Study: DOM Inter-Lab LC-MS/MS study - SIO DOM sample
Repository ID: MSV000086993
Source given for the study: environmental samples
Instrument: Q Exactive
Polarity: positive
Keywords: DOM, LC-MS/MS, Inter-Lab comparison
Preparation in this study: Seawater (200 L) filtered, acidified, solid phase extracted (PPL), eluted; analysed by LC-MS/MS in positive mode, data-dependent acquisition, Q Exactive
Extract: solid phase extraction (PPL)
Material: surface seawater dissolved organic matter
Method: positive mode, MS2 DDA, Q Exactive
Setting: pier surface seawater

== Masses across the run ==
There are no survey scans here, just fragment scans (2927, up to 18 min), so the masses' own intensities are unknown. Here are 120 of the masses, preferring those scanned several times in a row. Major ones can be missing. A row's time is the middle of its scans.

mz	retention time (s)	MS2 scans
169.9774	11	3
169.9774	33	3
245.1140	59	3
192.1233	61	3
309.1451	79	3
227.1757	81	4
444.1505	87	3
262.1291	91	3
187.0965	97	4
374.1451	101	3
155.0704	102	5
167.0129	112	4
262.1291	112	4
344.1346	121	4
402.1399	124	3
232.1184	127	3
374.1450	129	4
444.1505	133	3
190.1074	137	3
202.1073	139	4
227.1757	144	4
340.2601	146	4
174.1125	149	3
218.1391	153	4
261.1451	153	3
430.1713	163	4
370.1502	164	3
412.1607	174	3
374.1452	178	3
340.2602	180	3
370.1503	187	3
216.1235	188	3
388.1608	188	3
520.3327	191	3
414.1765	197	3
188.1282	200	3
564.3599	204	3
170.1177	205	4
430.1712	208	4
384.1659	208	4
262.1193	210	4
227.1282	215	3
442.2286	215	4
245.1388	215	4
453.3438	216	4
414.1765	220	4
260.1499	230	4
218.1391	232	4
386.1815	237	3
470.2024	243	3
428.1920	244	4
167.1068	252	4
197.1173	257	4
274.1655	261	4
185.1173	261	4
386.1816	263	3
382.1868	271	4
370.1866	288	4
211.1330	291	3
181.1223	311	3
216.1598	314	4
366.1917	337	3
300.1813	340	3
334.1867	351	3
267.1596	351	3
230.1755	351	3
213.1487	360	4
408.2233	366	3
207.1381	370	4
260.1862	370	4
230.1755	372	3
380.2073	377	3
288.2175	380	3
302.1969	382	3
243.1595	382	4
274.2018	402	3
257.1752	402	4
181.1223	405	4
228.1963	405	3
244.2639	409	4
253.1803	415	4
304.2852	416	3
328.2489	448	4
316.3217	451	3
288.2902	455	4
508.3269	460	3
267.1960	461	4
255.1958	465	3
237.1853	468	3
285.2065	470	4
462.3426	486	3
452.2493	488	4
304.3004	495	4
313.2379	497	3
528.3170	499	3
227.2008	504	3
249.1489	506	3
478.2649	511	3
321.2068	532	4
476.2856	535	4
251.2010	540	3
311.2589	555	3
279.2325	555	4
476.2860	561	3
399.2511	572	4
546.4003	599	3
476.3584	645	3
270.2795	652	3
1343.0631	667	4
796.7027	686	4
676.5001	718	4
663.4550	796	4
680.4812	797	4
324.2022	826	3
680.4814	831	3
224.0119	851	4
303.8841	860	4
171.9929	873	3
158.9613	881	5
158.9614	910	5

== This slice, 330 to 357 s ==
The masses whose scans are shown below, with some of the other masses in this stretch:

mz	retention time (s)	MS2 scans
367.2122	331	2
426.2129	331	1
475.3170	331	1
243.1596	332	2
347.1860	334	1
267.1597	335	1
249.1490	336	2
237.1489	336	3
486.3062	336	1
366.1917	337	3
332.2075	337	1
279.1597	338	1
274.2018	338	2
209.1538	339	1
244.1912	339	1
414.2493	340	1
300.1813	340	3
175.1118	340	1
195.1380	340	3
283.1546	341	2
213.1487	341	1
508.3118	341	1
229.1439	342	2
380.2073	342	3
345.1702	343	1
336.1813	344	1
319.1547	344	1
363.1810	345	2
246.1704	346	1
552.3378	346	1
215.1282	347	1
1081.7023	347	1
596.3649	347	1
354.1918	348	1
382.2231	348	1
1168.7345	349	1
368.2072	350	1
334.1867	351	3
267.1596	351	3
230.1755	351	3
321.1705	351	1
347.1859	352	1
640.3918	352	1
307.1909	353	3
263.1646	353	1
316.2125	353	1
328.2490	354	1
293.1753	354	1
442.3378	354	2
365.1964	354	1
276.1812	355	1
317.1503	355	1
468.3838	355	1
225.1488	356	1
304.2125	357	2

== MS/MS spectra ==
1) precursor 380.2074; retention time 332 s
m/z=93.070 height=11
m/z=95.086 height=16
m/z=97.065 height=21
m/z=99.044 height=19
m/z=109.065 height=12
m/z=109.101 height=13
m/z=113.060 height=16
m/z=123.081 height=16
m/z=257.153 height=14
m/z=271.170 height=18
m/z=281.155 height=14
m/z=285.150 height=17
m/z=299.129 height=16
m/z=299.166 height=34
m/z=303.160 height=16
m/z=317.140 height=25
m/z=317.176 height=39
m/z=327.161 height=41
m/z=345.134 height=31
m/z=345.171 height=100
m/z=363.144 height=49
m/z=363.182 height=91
Ion C20H30NO6+, likely [M+NH4]+ of C20H26O6; structure open.
Fragment ions: 93.070 C7H9+ | 95.086 C7H11+ | 97.065 C6H9O+ | 99.044 C5H7O2+ | 109.065 C7H9O+ | 109.101 C8H13+ | 113.060 C6H9O2+ | 257.153 C17H21O2+ loss of C3H9NO4 | 271.170 C18H23O2+ loss of C2H7NO4 | 281.155 C19H21O2+ | 285.150 C18H21O3+ | 299.129 C18H19O4+ | 299.166 C19H23O3+ | 303.160 C18H23O4+ loss of C2H7NO2 | 317.140 C18H21O5+ | 317.176 C19H25O4+ loss of CH5NO2 | 327.161 C20H23O4+ loss of 2 H2O + NH3 | 345.171 C20H25O5+ loss of H2O + NH3 | 363.182 C20H27O6+ loss of NH3

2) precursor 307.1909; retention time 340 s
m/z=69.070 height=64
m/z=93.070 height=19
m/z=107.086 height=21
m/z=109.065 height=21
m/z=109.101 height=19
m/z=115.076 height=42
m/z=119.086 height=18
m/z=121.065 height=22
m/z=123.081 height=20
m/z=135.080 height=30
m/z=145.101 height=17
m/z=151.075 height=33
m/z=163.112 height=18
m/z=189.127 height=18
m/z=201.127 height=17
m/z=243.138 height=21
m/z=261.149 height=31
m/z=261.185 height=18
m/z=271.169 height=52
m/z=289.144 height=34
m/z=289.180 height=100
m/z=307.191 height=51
Ion formula C18H27O4+; adduct and structure open.
Fragment ions: 69.070 C5H9+ | 93.070 C7H9+ | 107.086 C8H11+ | 109.065 C7H9O+ loss of C11H18O3 | 109.101 C8H13+ loss of C10H14O4 | 115.076 C6H11O2+ loss of C12H16O2 | 119.086 C9H11+ loss of C9H16O4 | 121.065 C8H9O+ loss of C10H18O3 | 135.080 C9H11O+ loss of C9H16O3 | 145.101 C11H13+ loss of C7H14O4 | 151.075 C9H11O2+ loss of C9H16O2 | 163.112 C11H15O+ loss of C7H12O3 | 189.127 C13H17O+ loss of C5H10O3 | 201.127 C14H17O+ loss of C4H10O3 | 243.138 C16H19O2+ | 261.149 C16H21O3+ loss of C2H6O | 261.185 C17H25O2+ loss of CH2O2 | 271.169 C18H23O2+ loss of 2 H2O | 289.180 C18H25O3+ loss of H2O | 307.191 precursor

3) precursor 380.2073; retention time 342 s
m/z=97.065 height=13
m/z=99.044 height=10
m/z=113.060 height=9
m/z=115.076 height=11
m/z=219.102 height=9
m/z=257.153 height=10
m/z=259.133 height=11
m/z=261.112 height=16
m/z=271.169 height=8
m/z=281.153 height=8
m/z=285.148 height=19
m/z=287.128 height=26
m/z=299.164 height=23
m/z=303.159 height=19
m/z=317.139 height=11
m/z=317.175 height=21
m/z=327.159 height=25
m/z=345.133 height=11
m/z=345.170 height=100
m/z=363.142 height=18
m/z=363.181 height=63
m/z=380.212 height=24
Ion C20H30NO6+, likely [M+NH4]+ of C20H26O6; structure open.
Fragment ions: 97.065 C6H9O+ | 99.044 C5H7O2+ | 113.060 C6H9O2+ | 115.076 C6H11O2+ | 219.102 C13H15O3+ loss of C7H15NO3 | 257.153 C17H21O2+ loss of C3H9NO4 | 259.133 C16H19O3+ loss of C4H11NO3 | 261.112 C15H17O4+ loss of C5H13NO2 | 271.169 C18H23O2+ loss of C2H7NO4 | 281.153 C19H21O2+ | 285.148 C18H21O3+ | 287.128 C17H19O4+ | 299.164 C19H23O3+ | 303.159 C18H23O4+ loss of C2H7NO2 | 317.139 C18H21O5+ | 317.175 C19H25O4+ loss of CH5NO2 | 327.159 C20H23O4+ loss of 2 H2O + NH3 | 345.170 C20H25O5+ loss of H2O + NH3 | 363.181 C20H27O6+ loss of NH3

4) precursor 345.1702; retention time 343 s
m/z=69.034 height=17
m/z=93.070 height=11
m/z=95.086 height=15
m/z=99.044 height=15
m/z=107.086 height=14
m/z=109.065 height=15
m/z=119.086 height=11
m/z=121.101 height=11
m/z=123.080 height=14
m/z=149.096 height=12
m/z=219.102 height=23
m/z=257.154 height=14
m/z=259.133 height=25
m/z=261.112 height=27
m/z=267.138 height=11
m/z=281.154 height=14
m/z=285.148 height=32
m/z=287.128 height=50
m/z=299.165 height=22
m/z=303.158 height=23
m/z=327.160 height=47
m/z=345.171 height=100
Appears at about the same time as scan 1, and together they fit one molecule, C20H26O6, as [M+NH4]+ there and [M+H-H2O]+ here. So this ion is probably C20H25O5+.
Fragment ions: 69.034 C4H5O+ | 93.070 C7H9+ | 95.086 C7H11+ | 99.044 C5H7O2+ | 107.086 C8H11+ | 109.065 C7H9O+ | 119.086 C9H11+ | 149.096 C10H13O+ loss of C10H12O4 | 219.102 C13H15O3+ loss of C7H10O2 | 257.154 C17H21O2+ loss of C3H4O3 | 259.133 C16H19O3+ loss of C4H6O2 | 261.112 C15H17O4+ loss of C5H8O | 267.138 C18H19O2+ loss of C2H6O3 | 281.154 C19H21O2+ loss of CH2O2 + H2O | 285.148 C18H21O3+ loss of C2H4O2 | 287.128 C17H19O4+ loss of C3H6O | 299.165 C19H23O3+ loss of CH2O2 | 303.158 C18H23O4+ loss of C2H2O | 327.160 C20H23O4+ loss of H2O | 345.171 precursor

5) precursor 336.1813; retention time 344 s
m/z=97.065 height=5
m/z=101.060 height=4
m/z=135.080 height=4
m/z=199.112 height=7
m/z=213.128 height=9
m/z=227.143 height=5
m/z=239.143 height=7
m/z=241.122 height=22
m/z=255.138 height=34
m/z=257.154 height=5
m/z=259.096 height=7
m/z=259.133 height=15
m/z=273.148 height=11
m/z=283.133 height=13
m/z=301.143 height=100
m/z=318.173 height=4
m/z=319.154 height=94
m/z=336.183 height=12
Ion C18H26NO5+, likely [M+NH4]+ of C18H22O5; structure open.
Fragment ions: 97.065 C6H9O+ | 101.060 C5H9O2+ | 135.080 C9H11O+ | 199.112 C14H15O+ loss of C4H11NO4 | 213.128 C15H17O+ loss of C3H9NO4 | 227.143 C16H19O+ loss of C2H7NO4 | 239.143 C17H19O+ | 241.122 C16H17O2+ | 255.138 C17H19O2+ | 257.154 C17H21O2+ loss of CH5NO3 | 259.096 C15H15O4+ | 259.133 C16H19O3+ loss of C2H7NO2 | 273.148 C17H21O3+ loss of CH5NO2 | 283.133 C18H19O3+ loss of 2 H2O + NH3 | 301.143 C18H21O4+ loss of H2O + NH3 | 319.154 C18H23O5+ loss of NH3 | 336.183 precursor

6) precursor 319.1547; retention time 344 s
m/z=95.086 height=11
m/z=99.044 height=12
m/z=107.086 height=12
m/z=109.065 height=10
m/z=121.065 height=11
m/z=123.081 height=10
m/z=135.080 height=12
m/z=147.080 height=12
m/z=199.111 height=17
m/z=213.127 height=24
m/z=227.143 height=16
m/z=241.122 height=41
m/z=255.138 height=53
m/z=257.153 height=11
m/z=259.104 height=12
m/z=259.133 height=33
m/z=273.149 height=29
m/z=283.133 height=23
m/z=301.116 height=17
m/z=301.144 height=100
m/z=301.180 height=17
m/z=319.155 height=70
Appears at about the same time as scan 5, and the two masses fit one molecule, C18H22O5, as [M+NH4]+ there and [M+H]+ here. That would make the ion C18H23O5+.
Fragment ions: 95.086 C7H11+ | 99.044 C5H7O2+ | 107.086 C8H11+ | 109.065 C7H9O+ | 121.065 C8H9O+ loss of C10H14O4 | 135.080 C9H11O+ loss of C9H12O4 | 147.080 C10H11O+ loss of C8H12O4 | 199.111 C14H15O+ loss of C4H8O4 | 213.127 C15H17O+ loss of C3H6O4 | 227.143 C16H19O+ loss of C2H4O4 | 241.122 C16H17O2+ loss of C2H6O3 | 255.138 C17H19O2+ loss of CH2O2 + H2O | 257.153 C17H21O2+ loss of CH2O3 | 259.133 C16H19O3+ loss of C2H4O2 | 273.149 C17H21O3+ loss of CH2O2 | 283.133 C18H19O3+ loss of 2 H2O | 301.144 C18H21O4+ loss of H2O | 319.155 precursor

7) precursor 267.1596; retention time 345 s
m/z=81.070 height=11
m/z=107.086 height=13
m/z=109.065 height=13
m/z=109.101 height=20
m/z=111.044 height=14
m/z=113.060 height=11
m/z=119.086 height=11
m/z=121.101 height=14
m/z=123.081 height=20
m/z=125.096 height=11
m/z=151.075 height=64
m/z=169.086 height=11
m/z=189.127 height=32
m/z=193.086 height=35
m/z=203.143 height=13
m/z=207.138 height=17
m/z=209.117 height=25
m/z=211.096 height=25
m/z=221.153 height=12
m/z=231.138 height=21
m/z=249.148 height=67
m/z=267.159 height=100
Ion formula C15H23O4+; adduct and structure open.
Fragment ions: 81.070 C6H9+ loss of C9H14O4 | 107.086 C8H11+ loss of C7H12O4 | 109.065 C7H9O+ loss of C8H14O3 | 109.101 C8H13+ loss of C7H10O4 | 111.044 C6H7O2+ loss of C9H16O2 | 113.060 C6H9O2+ loss of C9H14O2 | 119.086 C9H11+ loss of C6H12O4 | 125.096 C8H13O+ loss of C7H10O3 | 151.075 C9H11O2+ loss of C6H12O2 | 169.086 C9H13O3+ loss of C6H10O | 189.127 C13H17O+ loss of C2H6O3 | 193.086 C11H13O3+ loss of C4H10O | 203.143 C14H19O+ loss of CH2O2 + H2O | 207.138 C13H19O2+ loss of C2H4O2 | 209.117 C12H17O3+ loss of C3H6O | 211.096 C11H15O4+ loss of C4H8 | 221.153 C14H21O2+ loss of CH2O2 | 231.138 C15H19O2+ loss of 2 H2O | 249.148 C15H21O3+ loss of H2O | 267.159 precursor

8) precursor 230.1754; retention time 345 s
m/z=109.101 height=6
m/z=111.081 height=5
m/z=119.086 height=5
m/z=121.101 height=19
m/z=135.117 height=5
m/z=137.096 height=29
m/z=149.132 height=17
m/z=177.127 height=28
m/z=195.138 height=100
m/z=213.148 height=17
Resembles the [M+NH4]+ spectrum of 2-((1S)-1-Hydroxypentyl)-4-methoxy-2,3-dihydropyran-6-one (CCCCC(O)C1CC(OC)=CC(=O)O1, m/z 232.1543); the precursor differs by +CH2 -O. 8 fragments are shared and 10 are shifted. That gives C12H20O3 ([M+NH4]+). The link is tentative.
Fragment ions: 109.101 C8H13+ loss of C4H11NO3 | 111.081 C7H11O+ loss of C5H13NO2 | 119.086 C9H11+ | 135.117 C10H15+ | 137.096 C9H13O+ | 149.132 C11H17+ | 177.127 C12H17O+ loss of 2 H2O + NH3 | 195.138 C12H19O2+ loss of H2O + NH3 | 213.148 C12H21O3+ loss of NH3

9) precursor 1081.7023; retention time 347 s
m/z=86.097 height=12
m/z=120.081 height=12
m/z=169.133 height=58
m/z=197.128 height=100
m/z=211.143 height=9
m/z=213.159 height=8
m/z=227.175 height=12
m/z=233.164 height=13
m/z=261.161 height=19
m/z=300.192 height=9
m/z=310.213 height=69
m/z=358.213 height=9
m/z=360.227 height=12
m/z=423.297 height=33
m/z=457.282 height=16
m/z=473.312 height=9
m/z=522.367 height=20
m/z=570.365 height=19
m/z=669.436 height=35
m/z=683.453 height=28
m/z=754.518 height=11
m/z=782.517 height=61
Low-mass fragments fit 120.081 C8H10N+, 86.097 C5H12N+.

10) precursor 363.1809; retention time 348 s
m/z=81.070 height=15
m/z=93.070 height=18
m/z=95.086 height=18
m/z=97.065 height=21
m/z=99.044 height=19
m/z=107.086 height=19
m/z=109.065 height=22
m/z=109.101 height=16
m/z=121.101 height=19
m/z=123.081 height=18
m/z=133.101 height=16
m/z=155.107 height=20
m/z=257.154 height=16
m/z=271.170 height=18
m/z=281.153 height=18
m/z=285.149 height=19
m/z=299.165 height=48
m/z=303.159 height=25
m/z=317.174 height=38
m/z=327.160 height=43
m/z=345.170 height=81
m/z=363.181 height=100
This mass peaks at the same time as that of scan 1, and the two masses fit one molecule, C20H26O6, as [M+NH4]+ there and [M+H]+ here. The ion is then C20H27O6+.
Fragment ions: 81.070 C6H9+ | 93.070 C7H9+ | 95.086 C7H11+ | 97.065 C6H9O+ | 99.044 C5H7O2+ | 107.086 C8H11+ | 109.065 C7H9O+ | 109.101 C8H13+ | 133.101 C10H13+ | 155.107 C9H15O2+ | 257.154 C17H21O2+ loss of C3H6O4 | 271.170 C18H23O2+ loss of C2H4O4 | 281.153 C19H21O2+ | 285.149 C18H21O3+ loss of C2H6O3 | 299.165 C19H23O3+ loss of CH2O2 + H2O | 303.159 C18H23O4+ loss of C2H4O2 | 317.174 C19H25O4+ loss of CH2O2 | 327.160 C20H23O4+ loss of 2 H2O | 345.170 C20H25O5+ loss of H2O | 363.181 precursor

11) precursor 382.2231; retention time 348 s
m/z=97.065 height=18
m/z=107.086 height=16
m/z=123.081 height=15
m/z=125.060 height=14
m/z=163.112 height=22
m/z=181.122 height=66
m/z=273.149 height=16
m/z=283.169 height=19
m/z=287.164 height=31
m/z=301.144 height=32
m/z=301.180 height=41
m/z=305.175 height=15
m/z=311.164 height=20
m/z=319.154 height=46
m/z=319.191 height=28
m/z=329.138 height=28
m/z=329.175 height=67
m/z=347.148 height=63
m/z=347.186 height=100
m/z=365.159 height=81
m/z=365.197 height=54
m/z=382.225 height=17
Ion C20H32NO6+, likely [M+NH4]+ of C20H28O6; structure open.
Fragment ions: 97.065 C6H9O+ | 107.086 C8H11+ | 125.060 C7H9O2+ | 163.112 C11H15O+ | 181.122 C11H17O2+ | 273.149 C17H21O3+ | 283.169 C19H23O2+ | 287.164 C18H23O3+ | 301.144 C18H21O4+ | 301.180 C19H25O3+ | 305.175 C18H25O4+ loss of C2H7NO2 | 311.164 C20H23O3+ | 319.154 C18H23O5+ | 319.191 C19H27O4+ loss of CH5NO2 | 329.175 C20H25O4+ loss of 2 H2O + NH3 | 347.186 C20H27O5+ loss of H2O + NH3 | 365.197 C20H29O6+ loss of NH3 | 382.225 precursor

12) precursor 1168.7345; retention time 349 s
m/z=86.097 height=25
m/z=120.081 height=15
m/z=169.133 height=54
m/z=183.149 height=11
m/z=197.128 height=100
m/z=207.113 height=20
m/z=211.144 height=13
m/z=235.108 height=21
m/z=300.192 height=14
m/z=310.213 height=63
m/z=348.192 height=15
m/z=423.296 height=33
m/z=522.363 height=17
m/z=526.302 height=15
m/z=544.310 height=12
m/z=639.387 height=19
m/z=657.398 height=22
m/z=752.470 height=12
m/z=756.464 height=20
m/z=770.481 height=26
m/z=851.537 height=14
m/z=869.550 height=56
Low-mass fragments fit 120.081 C8H10N+, 86.097 C5H12N+.

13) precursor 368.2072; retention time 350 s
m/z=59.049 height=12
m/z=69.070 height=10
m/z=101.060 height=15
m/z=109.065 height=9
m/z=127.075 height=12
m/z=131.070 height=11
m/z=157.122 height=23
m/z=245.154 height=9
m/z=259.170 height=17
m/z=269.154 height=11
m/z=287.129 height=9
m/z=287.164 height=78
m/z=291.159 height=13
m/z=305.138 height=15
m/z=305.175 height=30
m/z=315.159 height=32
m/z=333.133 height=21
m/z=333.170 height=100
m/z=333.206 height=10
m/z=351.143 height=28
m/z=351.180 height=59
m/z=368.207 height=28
Ion C19H30NO6+, likely [M+NH4]+ of C19H26O6; structure open.
Fragment ions: 59.049 C3H7O+ | 69.070 C5H9+ | 101.060 C5H9O2+ | 109.065 C7H9O+ | 127.075 C7H11O2+ | 131.070 C6H11O3+ | 157.122 C9H17O2+ | 245.154 C16H21O2+ loss of C3H9NO4 | 259.170 C17H23O2+ loss of C2H7NO4 | 269.154 C18H21O2+ | 287.129 C17H19O4+ | 287.164 C18H23O3+ | 291.159 C17H23O4+ loss of C2H7NO2 | 305.138 C17H21O5+ | 305.175 C18H25O4+ loss of CH5NO2 | 315.159 C19H23O4+ loss of 2 H2O + NH3 | 333.170 C19H25O5+ loss of H2O + NH3 | 351.180 C19H27O6+ loss of NH3 | 368.207 precursor

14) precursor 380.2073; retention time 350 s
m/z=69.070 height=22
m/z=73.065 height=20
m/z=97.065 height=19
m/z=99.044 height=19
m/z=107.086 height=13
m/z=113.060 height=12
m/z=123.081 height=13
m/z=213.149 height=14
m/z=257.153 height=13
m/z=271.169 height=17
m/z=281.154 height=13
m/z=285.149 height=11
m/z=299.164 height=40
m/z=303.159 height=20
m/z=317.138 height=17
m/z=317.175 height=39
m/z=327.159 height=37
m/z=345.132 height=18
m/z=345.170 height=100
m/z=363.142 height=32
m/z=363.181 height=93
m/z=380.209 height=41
Ion C20H30NO6+, likely [M+NH4]+ of C20H26O6; structure open.
Fragment ions: 69.070 C5H9+ | 73.065 C4H9O+ | 97.065 C6H9O+ | 99.044 C5H7O2+ | 107.086 C8H11+ | 113.060 C6H9O2+ | 213.149 C12H21O3+ loss of C8H9NO3 | 257.153 C17H21O2+ loss of C3H9NO4 | 271.169 C18H23O2+ loss of C2H7NO4 | 281.154 C19H21O2+ | 285.149 C18H21O3+ | 299.164 C19H23O3+ | 303.159 C18H23O4+ loss of C2H7NO2 | 317.138 C18H21O5+ | 317.175 C19H25O4+ loss of CH5NO2 | 327.159 C20H23O4+ loss of 2 H2O + NH3 | 345.170 C20H25O5+ loss of H2O + NH3 | 363.181 C20H27O6+ loss of NH3 | 380.209 precursor

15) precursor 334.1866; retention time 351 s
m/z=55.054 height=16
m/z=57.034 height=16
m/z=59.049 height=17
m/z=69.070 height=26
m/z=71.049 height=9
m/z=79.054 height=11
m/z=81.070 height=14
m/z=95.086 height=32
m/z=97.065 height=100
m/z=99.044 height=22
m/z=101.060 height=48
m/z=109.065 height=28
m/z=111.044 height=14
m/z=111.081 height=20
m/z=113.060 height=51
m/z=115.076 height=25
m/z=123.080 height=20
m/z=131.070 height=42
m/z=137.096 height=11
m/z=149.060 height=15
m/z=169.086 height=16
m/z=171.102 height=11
Ion C15H28NO7+, likely [M+NH4]+ of C15H24O7; structure open.
Fragment ions: 55.054 C4H7+ | 57.034 C3H5O+ | 59.049 C3H7O+ | 69.070 C5H9+ | 71.049 C4H7O+ | 79.054 C6H7+ | 81.070 C6H9+ | 95.086 C7H11+ | 97.065 C6H9O+ | 99.044 C5H7O2+ | 101.060 C5H9O2+ | 109.065 C7H9O+ | 111.044 C6H7O2+ | 111.081 C7H11O+ | 113.060 C6H9O2+ | 115.076 C6H11O2+ | 131.070 C6H11O3+ | 137.096 C9H13O+ loss of C6H15NO6 | 149.060 C9H9O2+ | 169.086 C9H13O3+ loss of C6H15NO4 | 171.102 C9H15O3+ loss of C6H13NO4

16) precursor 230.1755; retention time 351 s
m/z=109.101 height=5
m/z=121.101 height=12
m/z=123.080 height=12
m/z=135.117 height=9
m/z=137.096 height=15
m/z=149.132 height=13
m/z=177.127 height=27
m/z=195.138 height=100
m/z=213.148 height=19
Ion C12H24NO3+, likely [M+NH4]+ of C12H20O3; structure open.
Fragment ions: 109.101 C8H13+ loss of C4H11NO3 | 135.117 C10H15+ | 137.096 C9H13O+ | 149.132 C11H17+ | 177.127 C12H17O+ loss of 2 H2O + NH3 | 195.138 C12H19O2+ loss of H2O + NH3 | 213.148 C12H21O3+ loss of NH3

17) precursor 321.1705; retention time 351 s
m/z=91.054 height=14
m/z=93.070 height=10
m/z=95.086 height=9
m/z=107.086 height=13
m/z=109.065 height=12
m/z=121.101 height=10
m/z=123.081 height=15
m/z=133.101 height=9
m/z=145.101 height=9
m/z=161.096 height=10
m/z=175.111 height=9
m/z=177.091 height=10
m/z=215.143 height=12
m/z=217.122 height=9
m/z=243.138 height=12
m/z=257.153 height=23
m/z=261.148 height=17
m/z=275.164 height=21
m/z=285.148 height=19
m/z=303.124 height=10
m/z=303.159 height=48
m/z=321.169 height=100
Ion C18H25O5+, likely [M+H]+ of C18H24O5; structure open.
Fragment ions: 91.054 C7H7+ | 93.070 C7H9+ | 95.086 C7H11+ | 107.086 C8H11+ | 109.065 C7H9O+ | 133.101 C10H13+ loss of C8H12O5 | 145.101 C11H13+ loss of C7H12O5 | 161.096 C11H13O+ loss of C7H12O4 | 175.111 C12H15O+ loss of C6H10O4 | 177.091 C11H13O2+ loss of C7H12O3 | 215.143 C15H19O+ loss of C3H6O4 | 217.122 C14H17O2+ loss of C4H8O3 | 243.138 C16H19O2+ loss of C2H6O3 | 257.153 C17H21O2+ loss of CH2O2 + H2O | 261.148 C16H21O3+ loss of C2H4O2 | 275.164 C17H23O3+ loss of CH2O2 | 285.148 C18H21O3+ loss of 2 H2O | 303.159 C18H23O4+ loss of H2O | 321.169 precursor

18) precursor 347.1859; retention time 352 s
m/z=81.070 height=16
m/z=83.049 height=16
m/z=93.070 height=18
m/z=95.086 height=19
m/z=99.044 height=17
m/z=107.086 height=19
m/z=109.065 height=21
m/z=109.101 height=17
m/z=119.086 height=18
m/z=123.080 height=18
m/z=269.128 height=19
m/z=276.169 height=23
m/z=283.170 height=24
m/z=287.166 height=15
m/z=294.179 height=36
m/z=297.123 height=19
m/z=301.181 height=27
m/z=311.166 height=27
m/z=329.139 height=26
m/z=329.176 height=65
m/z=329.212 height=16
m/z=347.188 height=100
Comes out with scan 11, and together they fit one molecule, C20H28O6, as [M+NH4]+ there and [M+H-H2O]+ here. Without that clue: Losses from the precursor: 2 H2O to 311.166, CH2O2 to 301.181, CH2O2 + H2O to 283.170. Low-mass fragments fit 119.086 C9H11+, 109.101 C8H13+, 109.065 C7H9O+, 107.086 C8H11+, 99.044 C5H7O2+, 95.086 C7H11+, 93.070 C7H9+, 83.049 C5H7O+, 81.070 C6H9+.

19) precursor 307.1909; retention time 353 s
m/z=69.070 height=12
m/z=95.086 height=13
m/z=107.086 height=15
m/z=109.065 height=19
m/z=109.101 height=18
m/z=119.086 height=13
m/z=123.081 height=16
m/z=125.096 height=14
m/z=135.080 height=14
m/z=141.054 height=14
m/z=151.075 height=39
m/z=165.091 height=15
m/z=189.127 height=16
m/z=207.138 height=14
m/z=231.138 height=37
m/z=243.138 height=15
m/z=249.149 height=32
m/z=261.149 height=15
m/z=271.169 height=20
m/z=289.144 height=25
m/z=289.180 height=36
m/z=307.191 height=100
Ion formula C18H27O4+; adduct and structure open.
Fragment ions: 69.070 C5H9+ | 95.086 C7H11+ | 107.086 C8H11+ | 109.065 C7H9O+ loss of C11H18O3 | 109.101 C8H13+ loss of C10H14O4 | 119.086 C9H11+ loss of C9H16O4 | 125.096 C8H13O+ loss of C10H14O3 | 135.080 C9H11O+ loss of C9H16O3 | 141.054 C7H9O3+ loss of C11H18O | 151.075 C9H11O2+ loss of C9H16O2 | 165.091 C10H13O2+ loss of C8H14O2 | 189.127 C13H17O+ loss of C5H10O3 | 207.138 C13H19O2+ loss of C5H8O2 | 231.138 C15H19O2+ loss of C3H8O2 | 243.138 C16H19O2+ | 249.149 C15H21O3+ loss of C3H6O | 261.149 C16H21O3+ loss of C2H6O | 271.169 C18H23O2+ loss of 2 H2O | 289.180 C18H25O3+ loss of H2O | 307.191 precursor

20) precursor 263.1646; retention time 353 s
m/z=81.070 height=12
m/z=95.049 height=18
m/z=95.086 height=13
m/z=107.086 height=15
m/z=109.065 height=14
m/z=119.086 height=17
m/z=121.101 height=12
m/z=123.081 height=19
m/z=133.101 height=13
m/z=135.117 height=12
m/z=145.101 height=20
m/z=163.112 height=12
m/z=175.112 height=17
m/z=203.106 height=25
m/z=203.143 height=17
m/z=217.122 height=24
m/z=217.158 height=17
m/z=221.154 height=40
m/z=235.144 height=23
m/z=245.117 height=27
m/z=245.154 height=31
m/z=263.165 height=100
Ion formula C16H23O3+; adduct and structure open.
Fragment ions: 81.070 C6H9+ loss of C10H14O3 | 95.049 C6H7O+ loss of C10H16O2 | 95.086 C7H11+ loss of C9H12O3 | 107.086 C8H11+ loss of C8H12O3 | 109.065 C7H9O+ loss of C9H14O2 | 119.086 C9H11+ loss of C7H12O3 | 133.101 C10H13+ loss of C6H10O3 | 135.117 C10H15+ loss of C6H8O3 | 145.101 C11H13+ loss of C5H10O3 | 163.112 C11H15O+ loss of C5H8O2 | 175.112 C12H15O+ loss of C4H8O2 | 203.106 C13H15O2+ loss of C3H8O | 203.143 C14H19O+ loss of C2H4O2 | 217.122 C14H17O2+ loss of C2H6O | 217.158 C15H21O+ loss of CH2O2 | 221.154 C14H21O2+ loss of C2H2O | 245.154 C16H21O2+ loss of H2O | 263.165 precursor

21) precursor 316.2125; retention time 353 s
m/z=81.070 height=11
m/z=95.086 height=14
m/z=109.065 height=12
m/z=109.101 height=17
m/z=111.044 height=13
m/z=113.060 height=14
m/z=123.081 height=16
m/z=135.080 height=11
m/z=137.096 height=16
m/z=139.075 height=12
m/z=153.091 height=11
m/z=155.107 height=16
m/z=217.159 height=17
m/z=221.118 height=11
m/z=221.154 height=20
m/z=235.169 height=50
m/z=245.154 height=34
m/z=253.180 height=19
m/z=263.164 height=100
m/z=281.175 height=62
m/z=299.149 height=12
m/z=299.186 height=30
Ion formula C16H30NO5+; adduct and structure open.
Fragment ions: 81.070 C6H9+ | 95.086 C7H11+ | 109.065 C7H9O+ | 109.101 C8H13+ | 111.044 C6H7O2+ | 113.060 C6H9O2+ | 135.080 C9H11O+ | 137.096 C9H13O+ loss of C7H17NO4 | 139.075 C8H11O2+ loss of C8H19NO3 | 153.091 C9H13O2+ loss of C7H17NO3 | 155.107 C9H15O2+ loss of C7H15NO3 | 217.159 C15H21O+ | 221.118 C13H17O3+ | 221.154 C14H21O2+ | 235.169 C15H23O2+ | 245.154 C16H21O2+ | 253.180 C15H25O3+ loss of CH5NO2 | 263.164 C16H23O3+ loss of 2 H2O + NH3 | 281.175 C16H25O4+ loss of H2O + NH3 | 299.186 C16H27O5+ loss of NH3

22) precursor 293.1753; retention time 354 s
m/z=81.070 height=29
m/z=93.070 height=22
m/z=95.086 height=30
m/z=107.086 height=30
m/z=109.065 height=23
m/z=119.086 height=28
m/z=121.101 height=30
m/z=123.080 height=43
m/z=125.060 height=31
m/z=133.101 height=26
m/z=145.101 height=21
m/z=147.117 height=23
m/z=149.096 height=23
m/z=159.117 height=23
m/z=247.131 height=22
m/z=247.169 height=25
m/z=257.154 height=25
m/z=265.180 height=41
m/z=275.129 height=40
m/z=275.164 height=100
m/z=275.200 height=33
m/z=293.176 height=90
Ion formula C17H25O4+; adduct and structure open.
Fragment ions: 81.070 C6H9+ | 93.070 C7H9+ | 95.086 C7H11+ loss of C10H14O4 | 107.086 C8H11+ loss of C9H14O4 | 109.065 C7H9O+ loss of C10H16O3 | 119.086 C9H11+ loss of C8H14O4 | 125.060 C7H9O2+ loss of C10H16O2 | 133.101 C10H13+ loss of C7H12O4 | 145.101 C11H13+ loss of C6H12O4 | 147.117 C11H15+ loss of C6H10O4 | 149.096 C10H13O+ loss of C7H12O3 | 159.117 C12H15+ loss of C5H10O4 | 247.169 C16H23O2+ loss of CH2O2 | 257.154 C17H21O2+ loss of 2 H2O | 265.180 C16H25O3+ loss of CO | 275.164 C17H23O3+ loss of H2O | 293.176 precursor

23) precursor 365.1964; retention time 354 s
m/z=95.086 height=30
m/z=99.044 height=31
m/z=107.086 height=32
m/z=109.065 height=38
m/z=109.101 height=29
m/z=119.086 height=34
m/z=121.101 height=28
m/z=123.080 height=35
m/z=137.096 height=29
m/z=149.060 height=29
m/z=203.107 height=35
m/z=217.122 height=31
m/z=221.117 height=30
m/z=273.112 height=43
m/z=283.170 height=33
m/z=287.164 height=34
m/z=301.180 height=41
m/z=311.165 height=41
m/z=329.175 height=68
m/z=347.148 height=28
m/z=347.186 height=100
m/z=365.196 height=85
Ion C20H29O6+, likely [M+H]+ of C20H28O6; structure open.
Fragment ions: 95.086 C7H11+ | 99.044 C5H7O2+ | 107.086 C8H11+ | 109.065 C7H9O+ | 109.101 C8H13+ | 119.086 C9H11+ | 137.096 C9H13O+ | 149.060 C9H9O2+ | 203.107 C13H15O2+ loss of C7H14O4 | 217.122 C14H17O2+ loss of C6H12O4 | 221.117 C13H17O3+ loss of C7H12O3 | 283.170 C19H23O2+ | 287.164 C18H23O3+ loss of C2H6O3 | 301.180 C19H25O3+ loss of CH2O2 + H2O | 311.165 C20H23O3+ loss of 3 H2O | 329.175 C20H25O4+ loss of 2 H2O | 347.186 C20H27O5+ loss of H2O | 365.196 precursor

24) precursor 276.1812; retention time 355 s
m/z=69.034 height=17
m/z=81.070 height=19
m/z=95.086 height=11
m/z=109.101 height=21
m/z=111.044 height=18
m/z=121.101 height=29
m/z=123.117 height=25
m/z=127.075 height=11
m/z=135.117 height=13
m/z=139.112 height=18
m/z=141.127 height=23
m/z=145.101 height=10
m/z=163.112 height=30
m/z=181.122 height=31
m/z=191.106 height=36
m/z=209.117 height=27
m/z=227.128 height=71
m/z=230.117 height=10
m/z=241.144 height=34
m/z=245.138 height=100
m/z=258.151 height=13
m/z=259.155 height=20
Ion formula C13H26NO5+; adduct and structure open.
Fragment ions: 69.034 C4H5O+ | 81.070 C6H9+ loss of C7H17NO5 | 95.086 C7H11+ loss of C6H15NO5 | 109.101 C8H13+ loss of C5H13NO5 | 111.044 C6H7O2+ | 123.117 C9H15+ loss of C4H11NO5 | 127.075 C7H11O2+ loss of C6H15NO3 | 135.117 C10H15+ | 139.112 C9H15O+ loss of C4H11NO4 | 141.127 C9H17O+ loss of C4H9NO4 | 145.101 C11H13+ | 163.112 C11H15O+ | 181.122 C11H17O2+ | 191.106 C12H15O2+ | 209.117 C12H17O3+ | 227.128 C12H19O4+ | 241.144 C13H21O4+ loss of H2O + NH3 | 245.138 C12H21O5+ loss of CH5N | 259.155 C13H23O5+ loss of NH3

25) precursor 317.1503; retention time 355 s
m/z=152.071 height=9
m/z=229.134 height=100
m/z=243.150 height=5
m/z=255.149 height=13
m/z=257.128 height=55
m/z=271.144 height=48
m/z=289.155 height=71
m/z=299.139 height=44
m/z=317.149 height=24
Ion C17H21N2O4+, likely [M+H]+ of C17H20N2O4; structure open. Class: Tetrapyrroles and derivatives.
Chance of each structure for C17H20N2O4 [M+H]+: 11% CCC1=C(C)C(=O)NC1=Cc1[nH]c(C=O)c(CCC(=O)O)c1C (in silico) | 5% CCC1=C(C)C(=Cc2[nH]c(C=O)c(CCC(=O)O)c2C)NC1=O (in silico) | 84% something else
Fragment ions: 152.071 C8H10NO2+ loss of C9H11NO2 | 229.134 C14H17N2O+ loss of C3H4O3 | 243.150 C15H19N2O+ loss of C2H2O3 | 255.149 C16H19N2O+ loss of CH2O3 | 257.128 C15H17N2O2+ loss of C2H4O2 | 271.144 C16H19N2O2+ loss of CH2O2 | 289.155 C16H21N2O3+ loss of CO | 299.139 C17H19N2O3+ loss of H2O | 317.149 precursor

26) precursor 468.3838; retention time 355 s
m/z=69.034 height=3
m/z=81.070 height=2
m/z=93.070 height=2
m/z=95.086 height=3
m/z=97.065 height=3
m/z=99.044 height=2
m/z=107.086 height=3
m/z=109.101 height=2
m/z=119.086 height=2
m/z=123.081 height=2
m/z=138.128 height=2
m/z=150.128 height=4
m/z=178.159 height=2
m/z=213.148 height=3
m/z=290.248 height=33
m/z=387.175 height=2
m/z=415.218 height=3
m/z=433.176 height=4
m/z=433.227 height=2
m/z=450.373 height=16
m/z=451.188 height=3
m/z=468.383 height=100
Best ion formula, uncertain: C31H50NO2+.
Fragment ions: 69.034 C4H5O+ | 81.070 C6H9+ | 93.070 C7H9+ | 95.086 C7H11+ | 97.065 C6H9O+ | 99.044 C5H7O2+ | 107.086 C8H11+ | 109.101 C8H13+ | 119.086 C9H11+ | 138.128 C9H16N+ | 150.128 C10H16N+ | 178.159 C12H20N+ | 290.248 C19H32NO+ loss of C12H18O | 450.373 C31H48NO+ loss of H2O | 468.383 precursor

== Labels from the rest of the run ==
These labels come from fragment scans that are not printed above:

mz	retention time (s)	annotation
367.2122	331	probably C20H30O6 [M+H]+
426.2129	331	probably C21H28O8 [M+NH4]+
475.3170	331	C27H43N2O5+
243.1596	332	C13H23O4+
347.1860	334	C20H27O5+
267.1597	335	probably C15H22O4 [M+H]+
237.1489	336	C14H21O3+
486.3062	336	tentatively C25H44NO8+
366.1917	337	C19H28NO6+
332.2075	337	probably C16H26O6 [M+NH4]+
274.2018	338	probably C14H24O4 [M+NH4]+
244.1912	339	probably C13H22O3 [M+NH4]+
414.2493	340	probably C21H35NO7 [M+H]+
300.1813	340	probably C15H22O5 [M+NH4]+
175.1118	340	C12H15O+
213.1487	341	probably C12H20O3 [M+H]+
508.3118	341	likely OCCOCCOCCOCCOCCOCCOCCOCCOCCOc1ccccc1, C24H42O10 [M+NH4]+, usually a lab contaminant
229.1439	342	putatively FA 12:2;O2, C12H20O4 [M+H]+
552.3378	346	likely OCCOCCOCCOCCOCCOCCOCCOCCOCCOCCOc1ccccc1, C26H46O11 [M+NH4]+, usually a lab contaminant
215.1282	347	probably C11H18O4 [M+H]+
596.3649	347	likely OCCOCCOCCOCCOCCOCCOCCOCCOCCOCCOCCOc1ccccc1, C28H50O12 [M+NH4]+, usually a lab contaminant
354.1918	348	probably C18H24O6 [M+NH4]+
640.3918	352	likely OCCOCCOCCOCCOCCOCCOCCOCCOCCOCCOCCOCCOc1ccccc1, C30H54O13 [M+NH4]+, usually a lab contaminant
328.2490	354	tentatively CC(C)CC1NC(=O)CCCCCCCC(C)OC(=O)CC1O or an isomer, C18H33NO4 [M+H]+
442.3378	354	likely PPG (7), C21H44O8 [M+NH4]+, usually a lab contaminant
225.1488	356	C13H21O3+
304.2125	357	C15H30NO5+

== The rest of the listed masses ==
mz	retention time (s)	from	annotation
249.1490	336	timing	probably [M+H-H2O]+ of the molecule that gives 267.1597 (C15H22O4)
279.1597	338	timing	probably [M+H-2H2O]+ of the molecule that gives 332.2075 (C16H26O6)
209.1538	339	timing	probably [M+H-H2O]+ of the molecule that gives 244.1912 (C13H22O3)
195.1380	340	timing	probably [M+H-H2O]+ of the molecule that gives 213.1487 (C12H20O3)
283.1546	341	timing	probably [M+H]+ of the molecule that gives 300.1813 (C15H22O5)
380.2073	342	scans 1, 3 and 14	probably C20H26O6 [M+NH4]+
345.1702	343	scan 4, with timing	probably [M+H-H2O]+ of the molecule that gives 380.2073 (C20H26O6)
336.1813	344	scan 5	probably C18H22O5 [M+NH4]+
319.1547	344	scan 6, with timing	probably [M+H-H2O]+ of the molecule that gives 354.1918 (C18H24O6)
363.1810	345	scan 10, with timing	probably [M+H]+ of the molecule that gives 380.2073 (C20H26O6)
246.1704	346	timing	probably [M+NH4]+ of the molecule that gives 229.1439 (putatively FA 12:2;O2)
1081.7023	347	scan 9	unknown
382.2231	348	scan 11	probably C20H28O6 [M+NH4]+
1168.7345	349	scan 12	unknown
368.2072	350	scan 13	probably C19H26O6 [M+NH4]+
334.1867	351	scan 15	probably C15H24O7 [M+NH4]+
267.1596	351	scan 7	C15H23O4+
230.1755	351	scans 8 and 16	probably C12H20O3 [M+NH4]+
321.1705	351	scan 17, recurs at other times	probably C18H24O5 [M+H]+ (perhaps background, or a peak's tail)
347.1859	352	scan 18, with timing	probably [M+H-H2O]+ of the molecule that gives 365.1964 (C20H28O6)
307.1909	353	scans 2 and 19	C18H27O4+
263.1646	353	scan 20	C16H23O3+
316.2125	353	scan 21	C16H30NO5+
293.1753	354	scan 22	C17H25O4+
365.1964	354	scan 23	probably C20H28O6 [M+H]+
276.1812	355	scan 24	C13H26NO5+
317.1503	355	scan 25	probably C17H20N2O4 [M+H]+
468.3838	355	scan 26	tentatively C31H50NO2+

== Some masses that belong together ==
- At 335 s, 2 masses probably come from one molecule, C15H22O4: 267.1597 [M+H]+ and 249.1490 [M+H-H2O]+.
- At 337 s, 2 masses probably come from one molecule, C16H26O6: 332.2075 [M+NH4]+ and 279.1597 [M+H-2H2O]+.
- At 339 s, 2 masses probably come from one molecule, C13H22O3: 244.1912 [M+NH4]+ and 209.1538 [M+H-H2O]+.
- At 340 s, 2 masses probably come from one molecule, C15H22O5: 300.1813 [M+NH4]+ and 283.1546 [M+H]+.
- At 341 s, 2 masses probably come from one molecule, C12H20O3: 213.1487 [M+H]+ and 195.1380 [M+H-H2O]+.
- At 342 s, 2 masses probably come from one molecule, putatively FA 12:2;O2 (C12H20O4): 229.1439 [M+H]+ and 246.1704 [M+NH4]+.
- At 342 s, 3 masses probably come from one molecule, C20H26O6: 380.2073 [M+NH4]+, 363.1810 [M+H]+ and 345.1702 [M+H-H2O]+.
- At 348 s, 2 masses probably come from one molecule, C18H24O6: 354.1918 [M+NH4]+ and 319.1547 [M+H-H2O]+.
- At 354 s, 2 masses probably come from one molecule, C20H28O6: 365.1964 [M+H]+ and 347.1859 [M+H-H2O]+.